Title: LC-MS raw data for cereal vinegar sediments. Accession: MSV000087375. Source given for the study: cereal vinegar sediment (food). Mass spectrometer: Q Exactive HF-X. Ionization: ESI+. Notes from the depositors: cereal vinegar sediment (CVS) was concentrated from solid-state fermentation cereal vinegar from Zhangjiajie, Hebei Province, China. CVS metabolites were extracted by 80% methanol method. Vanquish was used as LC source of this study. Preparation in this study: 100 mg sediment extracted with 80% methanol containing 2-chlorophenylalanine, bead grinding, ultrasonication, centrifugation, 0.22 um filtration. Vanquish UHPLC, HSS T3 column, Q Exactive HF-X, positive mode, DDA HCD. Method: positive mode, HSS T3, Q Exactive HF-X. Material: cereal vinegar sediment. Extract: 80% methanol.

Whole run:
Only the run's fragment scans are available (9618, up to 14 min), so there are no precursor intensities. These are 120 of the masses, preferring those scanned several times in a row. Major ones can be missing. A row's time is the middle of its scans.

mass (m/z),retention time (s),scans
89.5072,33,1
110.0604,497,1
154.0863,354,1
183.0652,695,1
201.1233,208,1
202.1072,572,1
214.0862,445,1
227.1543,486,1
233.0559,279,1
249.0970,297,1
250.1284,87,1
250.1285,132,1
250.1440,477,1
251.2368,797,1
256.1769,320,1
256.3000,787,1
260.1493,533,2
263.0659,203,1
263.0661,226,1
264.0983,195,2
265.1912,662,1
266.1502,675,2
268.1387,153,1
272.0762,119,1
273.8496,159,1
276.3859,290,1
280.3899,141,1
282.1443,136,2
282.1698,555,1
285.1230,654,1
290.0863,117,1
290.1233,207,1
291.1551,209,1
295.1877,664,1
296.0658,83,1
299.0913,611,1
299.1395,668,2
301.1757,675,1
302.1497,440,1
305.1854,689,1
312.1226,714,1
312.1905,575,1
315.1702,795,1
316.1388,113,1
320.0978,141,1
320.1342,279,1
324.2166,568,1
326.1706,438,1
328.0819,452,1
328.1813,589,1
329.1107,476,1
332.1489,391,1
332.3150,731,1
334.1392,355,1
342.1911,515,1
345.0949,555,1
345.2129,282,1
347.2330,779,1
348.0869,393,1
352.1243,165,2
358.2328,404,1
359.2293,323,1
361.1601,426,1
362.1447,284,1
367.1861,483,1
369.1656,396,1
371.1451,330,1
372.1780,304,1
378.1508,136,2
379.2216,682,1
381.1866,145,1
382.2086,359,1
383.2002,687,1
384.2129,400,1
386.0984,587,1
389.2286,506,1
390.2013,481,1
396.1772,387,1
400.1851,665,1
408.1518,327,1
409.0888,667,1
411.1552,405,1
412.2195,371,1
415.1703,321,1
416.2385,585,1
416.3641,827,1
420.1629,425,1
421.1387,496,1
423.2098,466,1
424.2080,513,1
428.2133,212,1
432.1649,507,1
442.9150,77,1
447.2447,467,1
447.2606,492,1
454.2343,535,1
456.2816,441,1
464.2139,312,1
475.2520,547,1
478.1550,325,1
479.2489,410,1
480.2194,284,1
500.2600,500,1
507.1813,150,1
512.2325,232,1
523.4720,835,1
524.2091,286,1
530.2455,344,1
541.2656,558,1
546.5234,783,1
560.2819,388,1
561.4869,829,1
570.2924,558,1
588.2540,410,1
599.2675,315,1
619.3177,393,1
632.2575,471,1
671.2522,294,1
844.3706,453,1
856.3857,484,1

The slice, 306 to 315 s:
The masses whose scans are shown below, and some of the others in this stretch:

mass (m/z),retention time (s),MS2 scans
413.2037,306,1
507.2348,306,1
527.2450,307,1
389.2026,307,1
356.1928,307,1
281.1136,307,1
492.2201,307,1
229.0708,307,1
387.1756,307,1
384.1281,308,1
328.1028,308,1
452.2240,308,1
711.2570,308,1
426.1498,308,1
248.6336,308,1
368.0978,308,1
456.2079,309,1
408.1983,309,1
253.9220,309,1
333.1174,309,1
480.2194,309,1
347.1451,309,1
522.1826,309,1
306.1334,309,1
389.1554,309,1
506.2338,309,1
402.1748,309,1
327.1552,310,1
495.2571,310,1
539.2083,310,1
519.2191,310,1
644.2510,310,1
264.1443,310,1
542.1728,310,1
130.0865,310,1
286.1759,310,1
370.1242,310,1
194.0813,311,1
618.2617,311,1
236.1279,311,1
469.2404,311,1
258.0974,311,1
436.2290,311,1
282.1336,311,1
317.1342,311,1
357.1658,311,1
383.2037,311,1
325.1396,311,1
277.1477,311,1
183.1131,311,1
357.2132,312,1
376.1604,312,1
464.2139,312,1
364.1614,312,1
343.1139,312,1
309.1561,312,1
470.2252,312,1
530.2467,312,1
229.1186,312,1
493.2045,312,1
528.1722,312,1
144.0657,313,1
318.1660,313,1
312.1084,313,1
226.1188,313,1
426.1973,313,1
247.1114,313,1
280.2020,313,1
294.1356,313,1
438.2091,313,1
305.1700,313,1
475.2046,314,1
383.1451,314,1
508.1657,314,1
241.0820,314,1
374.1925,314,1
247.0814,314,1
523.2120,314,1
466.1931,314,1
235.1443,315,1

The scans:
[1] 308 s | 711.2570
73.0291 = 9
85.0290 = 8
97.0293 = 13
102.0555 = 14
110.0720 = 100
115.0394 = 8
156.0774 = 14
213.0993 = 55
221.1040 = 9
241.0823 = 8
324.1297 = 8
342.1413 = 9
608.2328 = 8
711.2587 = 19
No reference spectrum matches. Ranked ion formulas (unconfirmed): C27H43N4O18+, score 0.52. Top candidate: [M+H]+ of C27H42N4O18. If C27H43N4O18+: assigned product ions: 608.2328 C24H38N3O15+, 342.1413 C12H24NO10+, 324.1297 C12H22NO9+, 241.0823 C10H13N2O5+, 221.1040 C10H13N4O2+, 213.0993 C8H13N4O3+, 156.0774 C6H10N3O2+, 115.0394 C5H7O3+, 110.0720 C5H8N3+, 102.0555 C4H8NO2+, 97.0293 C5H5O2+, 85.0290 C4H5O2+, 73.0291 C3H5O2+.

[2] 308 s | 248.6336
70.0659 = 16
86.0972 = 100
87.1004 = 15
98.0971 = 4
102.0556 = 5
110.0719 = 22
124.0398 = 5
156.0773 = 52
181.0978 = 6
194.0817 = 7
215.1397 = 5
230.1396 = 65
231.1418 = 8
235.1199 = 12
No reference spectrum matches. No formula scored well.

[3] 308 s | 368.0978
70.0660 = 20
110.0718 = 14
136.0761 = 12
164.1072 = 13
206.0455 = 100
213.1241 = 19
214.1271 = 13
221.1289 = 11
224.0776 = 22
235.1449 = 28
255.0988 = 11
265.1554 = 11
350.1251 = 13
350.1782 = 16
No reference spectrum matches. No formula scored well. Precursor loses C6H10O5 to 206.0455. Small ions: 136.0761 C8H10NO+, 110.0718 C5H8N3+, 70.0660 C4H8N+.

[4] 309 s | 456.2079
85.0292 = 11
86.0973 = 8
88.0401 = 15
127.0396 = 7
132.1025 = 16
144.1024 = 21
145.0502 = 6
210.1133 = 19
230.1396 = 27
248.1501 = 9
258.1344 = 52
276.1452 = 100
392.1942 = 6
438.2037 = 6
Likely formula C18H33NO12 ([M+H]+, ion C18H34NO12+).
Structure candidates for C18H33NO12 [M+H]+, most likely first: 23% CC(C)CC(NCC1(O)OCC(O)C(OC2OC(CO)C(O)C(O)C2O)C1O)C(=O)O; 13% CC(C)CC(NCC1(O)OC(CO)C(OC2OC(CO)C(O)C(O)C2O)C1O)C(=O)O; 64% not listed
Peak assignments: 85.0292: C4H5O2+; 86.0973: C5H12N+; 88.0401: C3H6NO2+; 127.0396: C6H7O3+; 132.1025: C6H14NO2+; 144.1024: C7H14NO2+; 145.0502: C6H9O4+; 210.1133: C11H16NO3+; 230.1396: C11H20NO4+; 248.1501: C11H22NO5+; 258.1344: C12H20NO5+ loss of C6H14O7; 276.1452: C12H22NO6+ loss of C6H12O6; 392.1942: C17H30NO9+ loss of CH2O2 + H2O

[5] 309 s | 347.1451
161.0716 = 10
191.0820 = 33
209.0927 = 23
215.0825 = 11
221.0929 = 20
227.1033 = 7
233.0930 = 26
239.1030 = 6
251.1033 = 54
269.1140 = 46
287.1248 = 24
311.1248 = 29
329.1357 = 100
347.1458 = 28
Ion formula C14H23N2O8+; adduct and structure open. Likely class: Diazines.
Peak assignments: 161.0716: C9H9N2O+; 209.0927: C10H13N2O3+ loss of C4H10O5; 215.0825: C12H11N2O2+; 221.0929: C11H13N2O3+; 227.1033: C10H15N2O4+ loss of C4H8O4; 233.0930: C12H13N2O3+; 239.1030: C11H15N2O4+ loss of C3H8O4; 251.1033: C12H15N2O4+; 269.1140: C12H17N2O5+ loss of C2H6O3; 287.1248: C12H19N2O6+ loss of C2H4O2; 311.1248: C14H19N2O6+ loss of 2 H2O; 329.1357: C14H21N2O7+ loss of H2O; 347.1458: precursor

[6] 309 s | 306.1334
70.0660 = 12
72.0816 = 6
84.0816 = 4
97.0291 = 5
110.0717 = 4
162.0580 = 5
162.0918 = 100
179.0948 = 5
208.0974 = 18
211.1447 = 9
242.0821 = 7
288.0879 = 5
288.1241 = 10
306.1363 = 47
Ion formula C16H20NO5+; adduct and structure open.
Peak assignments: 70.0660: C4H8N+; 72.0816: C4H10N+; 84.0816: C5H10N+; 97.0291: C5H5O2+; 162.0918: C10H12NO+ loss of C6H8O4; 208.0974: C11H14NO3+ loss of C5H6O2; 242.0821: C14H12NO3+; 288.1241: C16H18NO4+ loss of H2O; 306.1363: precursor

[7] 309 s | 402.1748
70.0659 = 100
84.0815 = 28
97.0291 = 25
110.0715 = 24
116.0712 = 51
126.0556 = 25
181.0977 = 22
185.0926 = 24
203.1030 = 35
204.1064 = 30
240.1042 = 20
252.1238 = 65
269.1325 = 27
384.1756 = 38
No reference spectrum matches. No formula scored well. Small ions: 126.0556 C6H8NO2+, 116.0712 C5H10NO2+, 110.0715 C5H8N3+, 97.0291 C5H5O2+, 84.0815 C5H10N+, 70.0659 C4H8N+.

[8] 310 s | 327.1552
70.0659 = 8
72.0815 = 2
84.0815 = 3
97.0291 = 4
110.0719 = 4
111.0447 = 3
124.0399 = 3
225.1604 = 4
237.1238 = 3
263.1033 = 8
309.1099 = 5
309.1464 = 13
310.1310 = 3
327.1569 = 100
Ion formula probably C15H23N2O6+.
Peak assignments: 70.0659: C4H8N+; 72.0815: C4H10N+; 84.0815: C5H10N+; 97.0291: C5H5O2+; 111.0447: C6H7O2+; 124.0399: C6H6NO2+; 225.1604: C12H21N2O2+ loss of C3H2O4; 237.1238: C12H17N2O3+ loss of C3H6O3; 263.1033: C13H15N2O4+; 309.1464: C15H21N2O5+ loss of H2O; 310.1310: C15H20NO6+ loss of NH3; 327.1569: precursor

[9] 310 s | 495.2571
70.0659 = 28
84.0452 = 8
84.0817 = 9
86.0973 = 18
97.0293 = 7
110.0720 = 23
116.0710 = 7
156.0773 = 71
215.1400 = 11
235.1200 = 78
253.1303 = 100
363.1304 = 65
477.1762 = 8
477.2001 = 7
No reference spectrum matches. No formula scored well. Small ions: 156.0773 C6H10N3O2+, 116.0710 C5H10NO2+, 110.0720 C5H8N3+, 97.0293 C5H5O2+, 86.0973 C5H12N+, 84.0817 C5H10N+, 84.0452 C4H6NO+, 70.0659 C4H8N+.

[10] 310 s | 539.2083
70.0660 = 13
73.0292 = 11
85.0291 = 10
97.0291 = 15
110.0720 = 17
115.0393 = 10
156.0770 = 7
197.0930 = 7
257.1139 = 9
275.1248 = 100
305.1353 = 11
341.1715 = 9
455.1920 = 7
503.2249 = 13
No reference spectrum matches. No formula scored well. Small ions: 156.0770 C6H10N3O2+, 115.0393 C5H7O3+, 110.0720 C5H8N3+, 97.0291 C5H5O2+, 85.0291 C4H5O2+, 73.0292 C3H5O2+, 70.0660 C4H8N+.

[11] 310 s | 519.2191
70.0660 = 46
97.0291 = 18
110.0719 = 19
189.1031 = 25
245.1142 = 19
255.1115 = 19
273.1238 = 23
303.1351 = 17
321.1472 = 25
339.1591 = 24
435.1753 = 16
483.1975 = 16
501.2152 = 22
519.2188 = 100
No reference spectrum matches. No formula scored well. Small ions: 110.0719 C5H8N3+, 97.0291 C5H5O2+, 70.0660 C4H8N+.

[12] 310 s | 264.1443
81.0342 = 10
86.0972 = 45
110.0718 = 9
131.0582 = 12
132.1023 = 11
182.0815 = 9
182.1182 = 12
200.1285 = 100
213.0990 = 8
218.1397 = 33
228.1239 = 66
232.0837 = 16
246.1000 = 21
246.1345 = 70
Likely formula C11H21NO6 ([M+H]+, ion C11H22NO6+).
Structure candidates for C11H21NO6 [M+H]+, most likely first: 42% CC(C)CC(NCC(=O)C(O)C(O)CO)C(=O)O; 6% CC(C)CC(NCC1(O)OCC(O)C1O)C(=O)O (in silico); 4% CCC(C)C(NCC(=O)C(O)C(O)CO)C(=O)O; 48% not listed
Peak assignments: 81.0342: C5H5O+; 86.0972: C5H12N+ loss of C6H10O6; 132.1023: C6H14NO2+ loss of C5H8O4; 182.0815: C9H12NO3+; 182.1182: C10H16NO2+; 200.1285: C10H18NO3+ loss of CH2O2 + H2O; 218.1397: C10H20NO4+ loss of CH2O2; 228.1239: C11H18NO4+ loss of 2 H2O; 246.1345: C11H20NO5+ loss of H2O

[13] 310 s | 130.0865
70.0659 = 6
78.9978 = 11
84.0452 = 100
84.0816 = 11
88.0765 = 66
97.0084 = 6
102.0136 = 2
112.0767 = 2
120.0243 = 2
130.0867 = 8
Ion formula C6H12NO2+; adduct and structure open. Possibly formed in the source.
Peak assignments: 70.0659: C4H8N+ loss of C2H4O2; 84.0452: C4H6NO+ loss of C2H6O; 84.0816: C5H10N+ loss of CH2O2; 88.0765: C4H10NO+ loss of C2H2O; 130.0867: precursor

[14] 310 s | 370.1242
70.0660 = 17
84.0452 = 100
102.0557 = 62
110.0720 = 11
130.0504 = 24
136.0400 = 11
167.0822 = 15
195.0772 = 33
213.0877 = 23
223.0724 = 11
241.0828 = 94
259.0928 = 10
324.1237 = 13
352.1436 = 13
Ion formula C15H20N3O8+; adduct and structure open.
Peak assignments: 70.0660: C4H8N+; 84.0452: C4H6NO+; 102.0557: C4H8NO2+; 110.0720: C5H8N3+; 130.0504: C5H8NO3+; 136.0400: C7H6NO2+; 167.0822: C8H11N2O2+; 195.0772: C9H11N2O3+ loss of C6H9NO5; 213.0877: C9H13N2O4+ loss of C6H7NO4; 223.0724: C10H11N2O4+ loss of C5H9NO4; 241.0828: C10H13N2O5+ loss of C5H7NO3; 259.0928: C10H15N2O6+ loss of C5H5NO2

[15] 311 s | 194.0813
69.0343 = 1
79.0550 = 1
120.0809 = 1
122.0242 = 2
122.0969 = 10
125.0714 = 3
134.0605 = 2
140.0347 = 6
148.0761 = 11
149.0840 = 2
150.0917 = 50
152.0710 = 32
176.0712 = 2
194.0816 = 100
Ion formula C10H12NO3+; adduct and structure open.
Peak assignments: 122.0242: C6H4NO2+ loss of C4H8O; 122.0969: C8H12N+ loss of C2O3; 134.0605: C8H8NO+ loss of C2H4O2; 140.0347: C6H6NO3+ loss of C4H6; 148.0761: C9H10NO+ loss of CH2O2; 150.0917: C9H12NO+ loss of CO2; 152.0710: C8H10NO2+ loss of C2H2O; 194.0816: precursor

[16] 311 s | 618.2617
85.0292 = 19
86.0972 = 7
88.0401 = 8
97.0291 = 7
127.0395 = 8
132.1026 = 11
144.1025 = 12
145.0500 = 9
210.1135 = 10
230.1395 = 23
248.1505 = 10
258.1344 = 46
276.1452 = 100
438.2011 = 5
Likely formula C24H43NO17 ([M+H]+, ion C24H44NO17+).
Peak assignments: 85.0292: C4H5O2+; 86.0972: C5H12N+; 88.0401: C3H6NO2+; 97.0291: C5H5O2+; 127.0395: C6H7O3+; 132.1026: C6H14NO2+; 144.1025: C7H14NO2+; 145.0500: C6H9O4+; 210.1135: C11H16NO3+; 230.1395: C11H20NO4+; 248.1505: C11H22NO5+; 258.1344: C12H20NO5+; 276.1452: C12H22NO6+

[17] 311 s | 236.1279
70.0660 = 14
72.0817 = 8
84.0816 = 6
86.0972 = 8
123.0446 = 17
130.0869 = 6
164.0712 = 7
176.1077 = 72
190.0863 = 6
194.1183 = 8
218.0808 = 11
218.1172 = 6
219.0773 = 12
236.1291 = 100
Ion formula C13H18NO3+; adduct and structure open.
Peak assignments: 70.0660: C4H8N+ loss of C9H10O3; 72.0817: C4H10N+ loss of C9H8O3; 84.0816: C5H10N+ loss of C8H8O3; 86.0972: C5H12N+ loss of C8H6O3; 123.0446: C7H7O2+ loss of C6H11NO; 130.0869: C6H12NO2+ loss of C7H6O; 164.0712: C9H10NO2+ loss of C4H8O; 176.1077: C11H14NO+ loss of C2H4O2; 190.0863: C11H12NO2+ loss of C2H6O; 194.1183: C11H16NO2+ loss of C2H2O; 236.1291: precursor

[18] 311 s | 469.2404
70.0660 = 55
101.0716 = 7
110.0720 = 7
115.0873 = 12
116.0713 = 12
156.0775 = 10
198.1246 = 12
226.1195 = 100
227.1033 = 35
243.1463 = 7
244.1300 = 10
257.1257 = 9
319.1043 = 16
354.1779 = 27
Likely formula C20H32N6O7 ([M+H]+, ion C20H33N6O7+).
Structure candidates for C20H32N6O7 [M+H]+, most likely first: 16% NC(=O)CCC(NC(=O)C1CCCN1)C(=O)NC(CCC(N)=O)C(=O)N1CCCC1C(=O)O (in silico); 84% not listed
Peak assignments: 70.0660: C4H8N+; 101.0716: C4H9N2O+; 110.0720: C5H8N3+; 115.0873: C5H11N2O+; 116.0713: C5H10NO2+; 156.0775: C6H10N3O2+; 198.1246: C9H16N3O2+; 226.1195: C10H16N3O3+; 227.1033: C10H15N2O4+; 243.1463: C10H19N4O3+; 244.1300: C10H18N3O4+; 257.1257: C10H17N4O4+; 354.1779: C15H24N5O5+ loss of C5H9NO2

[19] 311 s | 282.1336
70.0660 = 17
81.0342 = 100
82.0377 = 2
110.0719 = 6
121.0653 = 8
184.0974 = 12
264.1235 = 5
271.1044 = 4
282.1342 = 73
Ion formula probably C14H20NO5+.
Peak assignments: 70.0660: C4H8N+; 81.0342: C5H5O+; 121.0653: C8H9O+ loss of C6H11NO4; 184.0974: C9H14NO3+ loss of C5H6O2; 264.1235: C14H18NO4+ loss of H2O; 282.1342: precursor

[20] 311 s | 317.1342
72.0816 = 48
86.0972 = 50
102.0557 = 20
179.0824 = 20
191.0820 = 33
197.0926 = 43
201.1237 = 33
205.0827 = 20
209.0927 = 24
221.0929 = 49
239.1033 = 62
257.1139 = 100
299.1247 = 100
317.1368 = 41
Likely formula C13H20N2O7 ([M+H]+, ion C13H21N2O7+).
Peak assignments: 72.0816: C4H10N+; 86.0972: C5H12N+; 102.0557: C4H8NO2+; 179.0824: C9H11N2O2+ loss of C4H10O5; 191.0820: C10H11N2O2+; 197.0926: C9H13N2O3+ loss of C4H8O4; 201.1237: C9H17N2O3+ loss of C4H4O4; 205.0827: C7H13N2O5+ loss of C6H8O2; 209.0927: C10H13N2O3+ loss of C3H8O4; 221.0929: C11H13N2O3+; 239.1033: C11H15N2O4+ loss of C2H6O3; 257.1139: C11H17N2O5+ loss of C2H4O2; 299.1247: C13H19N2O6+ loss of H2O; 317.1368: precursor

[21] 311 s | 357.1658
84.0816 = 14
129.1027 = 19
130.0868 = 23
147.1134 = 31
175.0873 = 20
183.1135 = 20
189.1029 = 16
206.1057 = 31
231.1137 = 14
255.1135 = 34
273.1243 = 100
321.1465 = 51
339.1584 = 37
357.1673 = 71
Ion formula C16H25N2O7+; adduct and structure open.
Peak assignments: 84.0816: C5H10N+; 129.1027: C6H13N2O+; 130.0868: C6H12NO2+; 147.1134: C6H15N2O2+; 175.0873: C10H11N2O+ loss of C6H14O6; 183.1135: C9H15N2O2+ loss of C7H10O5; 189.1029: C11H13N2O+ loss of C5H12O6; 206.1057: C11H14N2O2+•; 231.1137: C13H15N2O2+; 255.1135: C15H15N2O2+; 273.1243: C15H17N2O3+; 321.1465: C16H21N2O5+ loss of 2 H2O; 357.1673: precursor

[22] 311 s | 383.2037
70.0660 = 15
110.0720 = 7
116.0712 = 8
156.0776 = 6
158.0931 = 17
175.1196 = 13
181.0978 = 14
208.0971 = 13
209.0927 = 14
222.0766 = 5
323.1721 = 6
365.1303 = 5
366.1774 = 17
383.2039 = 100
Likely formula C16H26N6O5 ([M+H]+, ion C16H27N6O5+).
Peak assignments: 70.0660: C4H8N+; 110.0720: C5H8N3+; 116.0712: C5H10NO2+; 156.0776: C6H10N3O2+; 158.0931: C6H12N3O2+; 175.1196: C6H15N4O2+; 181.0978: C9H13N2O2+; 208.0971: C11H14NO3+ loss of C5H13N5O2; 209.0927: C10H13N2O3+ loss of C6H14N4O2; 222.0766: C11H12NO4+ loss of C5H15N5O; 323.1721: C15H23N4O4+ loss of CH4N2O; 383.2039: precursor

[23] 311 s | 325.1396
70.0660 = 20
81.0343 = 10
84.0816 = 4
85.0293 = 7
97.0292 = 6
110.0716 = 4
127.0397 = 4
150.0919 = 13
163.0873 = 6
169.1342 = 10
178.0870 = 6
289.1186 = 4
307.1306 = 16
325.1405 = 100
Ion formula C15H21N2O6+; adduct and structure open.
Peak assignments: 70.0660: C4H8N+; 81.0343: C5H5O+; 84.0816: C5H10N+; 85.0293: C4H5O2+; 97.0292: C5H5O2+; 127.0397: C6H7O3+ loss of C9H14N2O3; 150.0919: C9H12NO+ loss of C6H9NO5; 163.0873: C9H11N2O+ loss of C6H10O5; 169.1342: C9H17N2O+ loss of C6H4O5; 178.0870: C10H12NO2+ loss of C5H9NO4; 289.1186: C15H17N2O4+ loss of 2 H2O; 307.1306: C15H19N2O5+ loss of H2O; 325.1405: precursor

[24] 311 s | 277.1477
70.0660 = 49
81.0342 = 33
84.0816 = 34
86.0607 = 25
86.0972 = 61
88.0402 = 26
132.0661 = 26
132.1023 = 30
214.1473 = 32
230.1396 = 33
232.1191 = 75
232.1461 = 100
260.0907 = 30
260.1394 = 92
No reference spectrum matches. No formula scored well. Small ions: 86.0972 C5H12N+, 84.0816 C5H10N+, 70.0660 C4H8N+.

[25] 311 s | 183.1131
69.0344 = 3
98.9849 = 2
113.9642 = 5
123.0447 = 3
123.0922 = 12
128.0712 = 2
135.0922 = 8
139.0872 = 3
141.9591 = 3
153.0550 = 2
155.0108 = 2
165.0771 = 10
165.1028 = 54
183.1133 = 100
Ion formula C9H15N2O2+; adduct and structure open.
Peak assignments: 69.0344: C4H5O+ loss of C5H10N2O; 123.0447: C7H7O2+ loss of C2H8N2; 123.0922: C7H11N2+ loss of C2H4O2; 135.0922: C8H11N2+ loss of CH4O2; 139.0872: C7H11N2O+ loss of C2H4O; 165.1028: C9H13N2O+ loss of H2O; 183.1133: precursor

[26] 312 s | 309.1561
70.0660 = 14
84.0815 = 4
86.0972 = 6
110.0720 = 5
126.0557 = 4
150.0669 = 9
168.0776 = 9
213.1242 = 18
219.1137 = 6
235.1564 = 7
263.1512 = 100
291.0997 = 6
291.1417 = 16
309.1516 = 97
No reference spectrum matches. Ranked ion formulas (unconfirmed): C14H21N4O4+, score 0.82. Top candidate: [M+H]+ of C14H20N4O4. If C14H21N4O4+: fragment formulas: 263.1512 C13H19N4O2+, 235.1564 C12H19N4O+, 219.1137 C12H15N2O2+, 213.1242 C10H17N2O3+, 168.0776 C7H10N3O2+, 150.0669 C7H8N3O+, 126.0557 C6H8NO2+, 110.0720 C5H8N3+, 86.0972 C5H12N+, 70.0660 C4H8N+. Precursor loses CH2O2 to 263.1512.

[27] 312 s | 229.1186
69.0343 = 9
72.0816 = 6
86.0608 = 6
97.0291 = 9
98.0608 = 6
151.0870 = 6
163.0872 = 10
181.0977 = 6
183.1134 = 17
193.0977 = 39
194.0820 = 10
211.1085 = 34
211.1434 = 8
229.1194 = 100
Ion formula C10H17N2O4+; adduct and structure open.
Peak assignments: 69.0343: C4H5O+ loss of C6H12N2O3; 72.0816: C4H10N+ loss of C6H7NO4; 86.0608: C4H8NO+ loss of C6H9NO3; 97.0291: C5H5O2+ loss of C5H12N2O2; 98.0608: C5H8NO+ loss of C5H9NO3; 151.0870: C8H11N2O+ loss of C2H6O3; 163.0872: C9H11N2O+; 181.0977: C9H13N2O2+ loss of CH4O2; 183.1134: C9H15N2O2+ loss of CH2O2; 193.0977: C10H13N2O2+ loss of 2 H2O; 194.0820: C10H12NO3+ loss of H2O + NH3; 211.1085: C10H15N2O3+ loss of H2O; 229.1194: precursor

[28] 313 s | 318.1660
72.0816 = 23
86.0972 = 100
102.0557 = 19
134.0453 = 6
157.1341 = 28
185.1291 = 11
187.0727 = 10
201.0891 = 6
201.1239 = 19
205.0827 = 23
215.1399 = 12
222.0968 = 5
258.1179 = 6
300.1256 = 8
Likely formula C13H23N3O6 ([M+H]+, ion C13H24N3O6+).
Peak assignments: 72.0816: C4H10N+; 86.0972: C5H12N+; 102.0557: C4H8NO2+; 134.0453: C4H8NO4+ loss of C9H16N2O2; 157.1341: C8H17N2O+ loss of C5H7NO5; 185.1291: C9H17N2O2+ loss of C4H7NO4; 187.0727: C7H11N2O4+ loss of C6H13NO2; 201.1239: C9H17N2O3+ loss of C4H7NO3; 205.0827: C7H13N2O5+ loss of C6H11NO; 215.1399: C10H19N2O3+ loss of C3H5NO3

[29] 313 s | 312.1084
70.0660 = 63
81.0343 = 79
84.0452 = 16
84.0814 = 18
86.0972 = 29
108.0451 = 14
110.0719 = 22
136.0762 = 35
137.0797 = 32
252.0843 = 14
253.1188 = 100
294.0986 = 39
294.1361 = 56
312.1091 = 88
Ion formula probably C14H18NO7+. This ion alone may not settle the call.
Peak assignments: 70.0660: C4H8N+; 81.0343: C5H5O+; 84.0452: C4H6NO+; 84.0814: C5H10N+; 86.0972: C5H12N+; 108.0451: C6H6NO+; 136.0762: C8H10NO+ loss of C6H8O6; 294.0986: C14H16NO6+ loss of H2O; 312.1091: precursor

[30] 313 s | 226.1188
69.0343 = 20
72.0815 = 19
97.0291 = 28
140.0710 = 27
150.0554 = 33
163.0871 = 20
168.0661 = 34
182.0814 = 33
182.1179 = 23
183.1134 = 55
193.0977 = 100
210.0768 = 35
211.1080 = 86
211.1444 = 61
Ion formula probably C10H16N3O3+. The call may need more than this one scan.
Structure candidates for C10H15N3O3 [M+H]+, most likely first: 13% 5-oxo-N-(pyrrolidine-2-carbonyl)pyrrolidine-2-carboxamide, O=C1CCC(C(=O)NC(=O)C2CCCN2)N1; 87% not listed
Peak assignments: 69.0343: C4H5O+ loss of C6H11N3O2; 72.0815: C4H10N+ loss of C6H6N2O3; 97.0291: C5H5O2+ loss of C5H11N3O; 140.0710: C7H10NO2+ loss of C3H6N2O; 150.0554: C8H8NO2+ loss of C2H8N2O; 163.0871: C9H11N2O+ loss of CH5NO2; 168.0661: C8H10NO3+ loss of C2H6N2; 182.0814: C9H12NO3+ loss of CH4N2; 183.1134: C9H15N2O2+ loss of HNCO

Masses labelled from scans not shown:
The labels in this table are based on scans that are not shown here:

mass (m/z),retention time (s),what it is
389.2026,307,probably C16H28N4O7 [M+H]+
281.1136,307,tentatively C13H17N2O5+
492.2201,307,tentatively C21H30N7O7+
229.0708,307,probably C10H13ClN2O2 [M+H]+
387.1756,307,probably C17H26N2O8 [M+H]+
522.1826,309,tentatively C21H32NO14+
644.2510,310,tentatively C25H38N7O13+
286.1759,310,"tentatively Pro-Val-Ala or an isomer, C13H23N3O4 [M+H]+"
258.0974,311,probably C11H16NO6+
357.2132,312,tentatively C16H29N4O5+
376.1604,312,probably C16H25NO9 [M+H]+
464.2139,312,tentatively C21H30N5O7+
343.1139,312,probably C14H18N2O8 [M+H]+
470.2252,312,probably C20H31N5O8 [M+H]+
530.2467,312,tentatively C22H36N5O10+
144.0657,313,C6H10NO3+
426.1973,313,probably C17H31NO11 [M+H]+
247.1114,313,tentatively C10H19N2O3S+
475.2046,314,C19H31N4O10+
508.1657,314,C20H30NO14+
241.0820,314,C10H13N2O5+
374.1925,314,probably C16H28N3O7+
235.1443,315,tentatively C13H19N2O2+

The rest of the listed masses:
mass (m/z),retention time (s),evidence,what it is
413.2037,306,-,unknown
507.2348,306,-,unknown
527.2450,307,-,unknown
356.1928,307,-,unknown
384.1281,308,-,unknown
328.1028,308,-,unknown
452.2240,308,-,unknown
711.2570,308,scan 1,unknown
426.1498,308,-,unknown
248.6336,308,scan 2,unknown
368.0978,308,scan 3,unknown
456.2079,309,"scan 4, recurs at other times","probably C18H33NO12 [M+H]+ (perhaps background, or a peak's tail)"
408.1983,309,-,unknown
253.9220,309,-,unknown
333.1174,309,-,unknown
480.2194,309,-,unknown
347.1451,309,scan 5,C14H23N2O8+
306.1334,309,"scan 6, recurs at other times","C16H20NO5+ (perhaps background, or a peak's tail)"
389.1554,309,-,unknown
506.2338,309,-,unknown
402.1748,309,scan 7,unknown
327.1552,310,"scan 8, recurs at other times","tentatively C15H23N2O6+ (perhaps background, or a peak's tail)"
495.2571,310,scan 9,unknown
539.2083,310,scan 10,unknown
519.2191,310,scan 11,unknown
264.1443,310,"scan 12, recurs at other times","probably C11H21NO6 [M+H]+ (perhaps background, or a peak's tail)"
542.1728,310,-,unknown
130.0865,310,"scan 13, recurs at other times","C6H12NO2+ (perhaps background, or a peak's tail)"
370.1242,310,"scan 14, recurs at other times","C15H20N3O8+ (perhaps background, or a peak's tail)"
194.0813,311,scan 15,C10H12NO3+
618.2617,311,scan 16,probably C24H43NO17 [M+H]+
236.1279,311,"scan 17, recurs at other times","C13H18NO3+ (perhaps background, or a peak's tail)"
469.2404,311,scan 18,probably C20H32N6O7 [M+H]+
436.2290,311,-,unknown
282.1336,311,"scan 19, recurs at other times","tentatively C14H20NO5+ (perhaps background, or a peak's tail)"
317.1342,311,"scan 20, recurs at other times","probably C13H20N2O7 [M+H]+ (perhaps background, or a peak's tail)"
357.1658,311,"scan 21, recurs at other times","C16H25N2O7+ (perhaps background, or a peak's tail)"
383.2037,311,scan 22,probably C16H26N6O5 [M+H]+
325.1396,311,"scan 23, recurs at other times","C15H21N2O6+ (perhaps background, or a peak's tail)"
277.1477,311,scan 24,unknown
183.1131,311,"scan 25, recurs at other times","C9H15N2O2+ (perhaps background, or a peak's tail)"
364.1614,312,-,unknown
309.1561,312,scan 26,unknown
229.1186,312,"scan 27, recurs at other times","C10H17N2O4+ (perhaps background, or a peak's tail)"
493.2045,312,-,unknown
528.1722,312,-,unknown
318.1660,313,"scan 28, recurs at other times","probably C13H23N3O6 [M+H]+ (perhaps background, or a peak's tail)"
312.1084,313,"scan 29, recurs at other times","tentatively C14H18NO7+ (perhaps background, or a peak's tail)"
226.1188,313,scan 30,tentatively C10H16N3O3+
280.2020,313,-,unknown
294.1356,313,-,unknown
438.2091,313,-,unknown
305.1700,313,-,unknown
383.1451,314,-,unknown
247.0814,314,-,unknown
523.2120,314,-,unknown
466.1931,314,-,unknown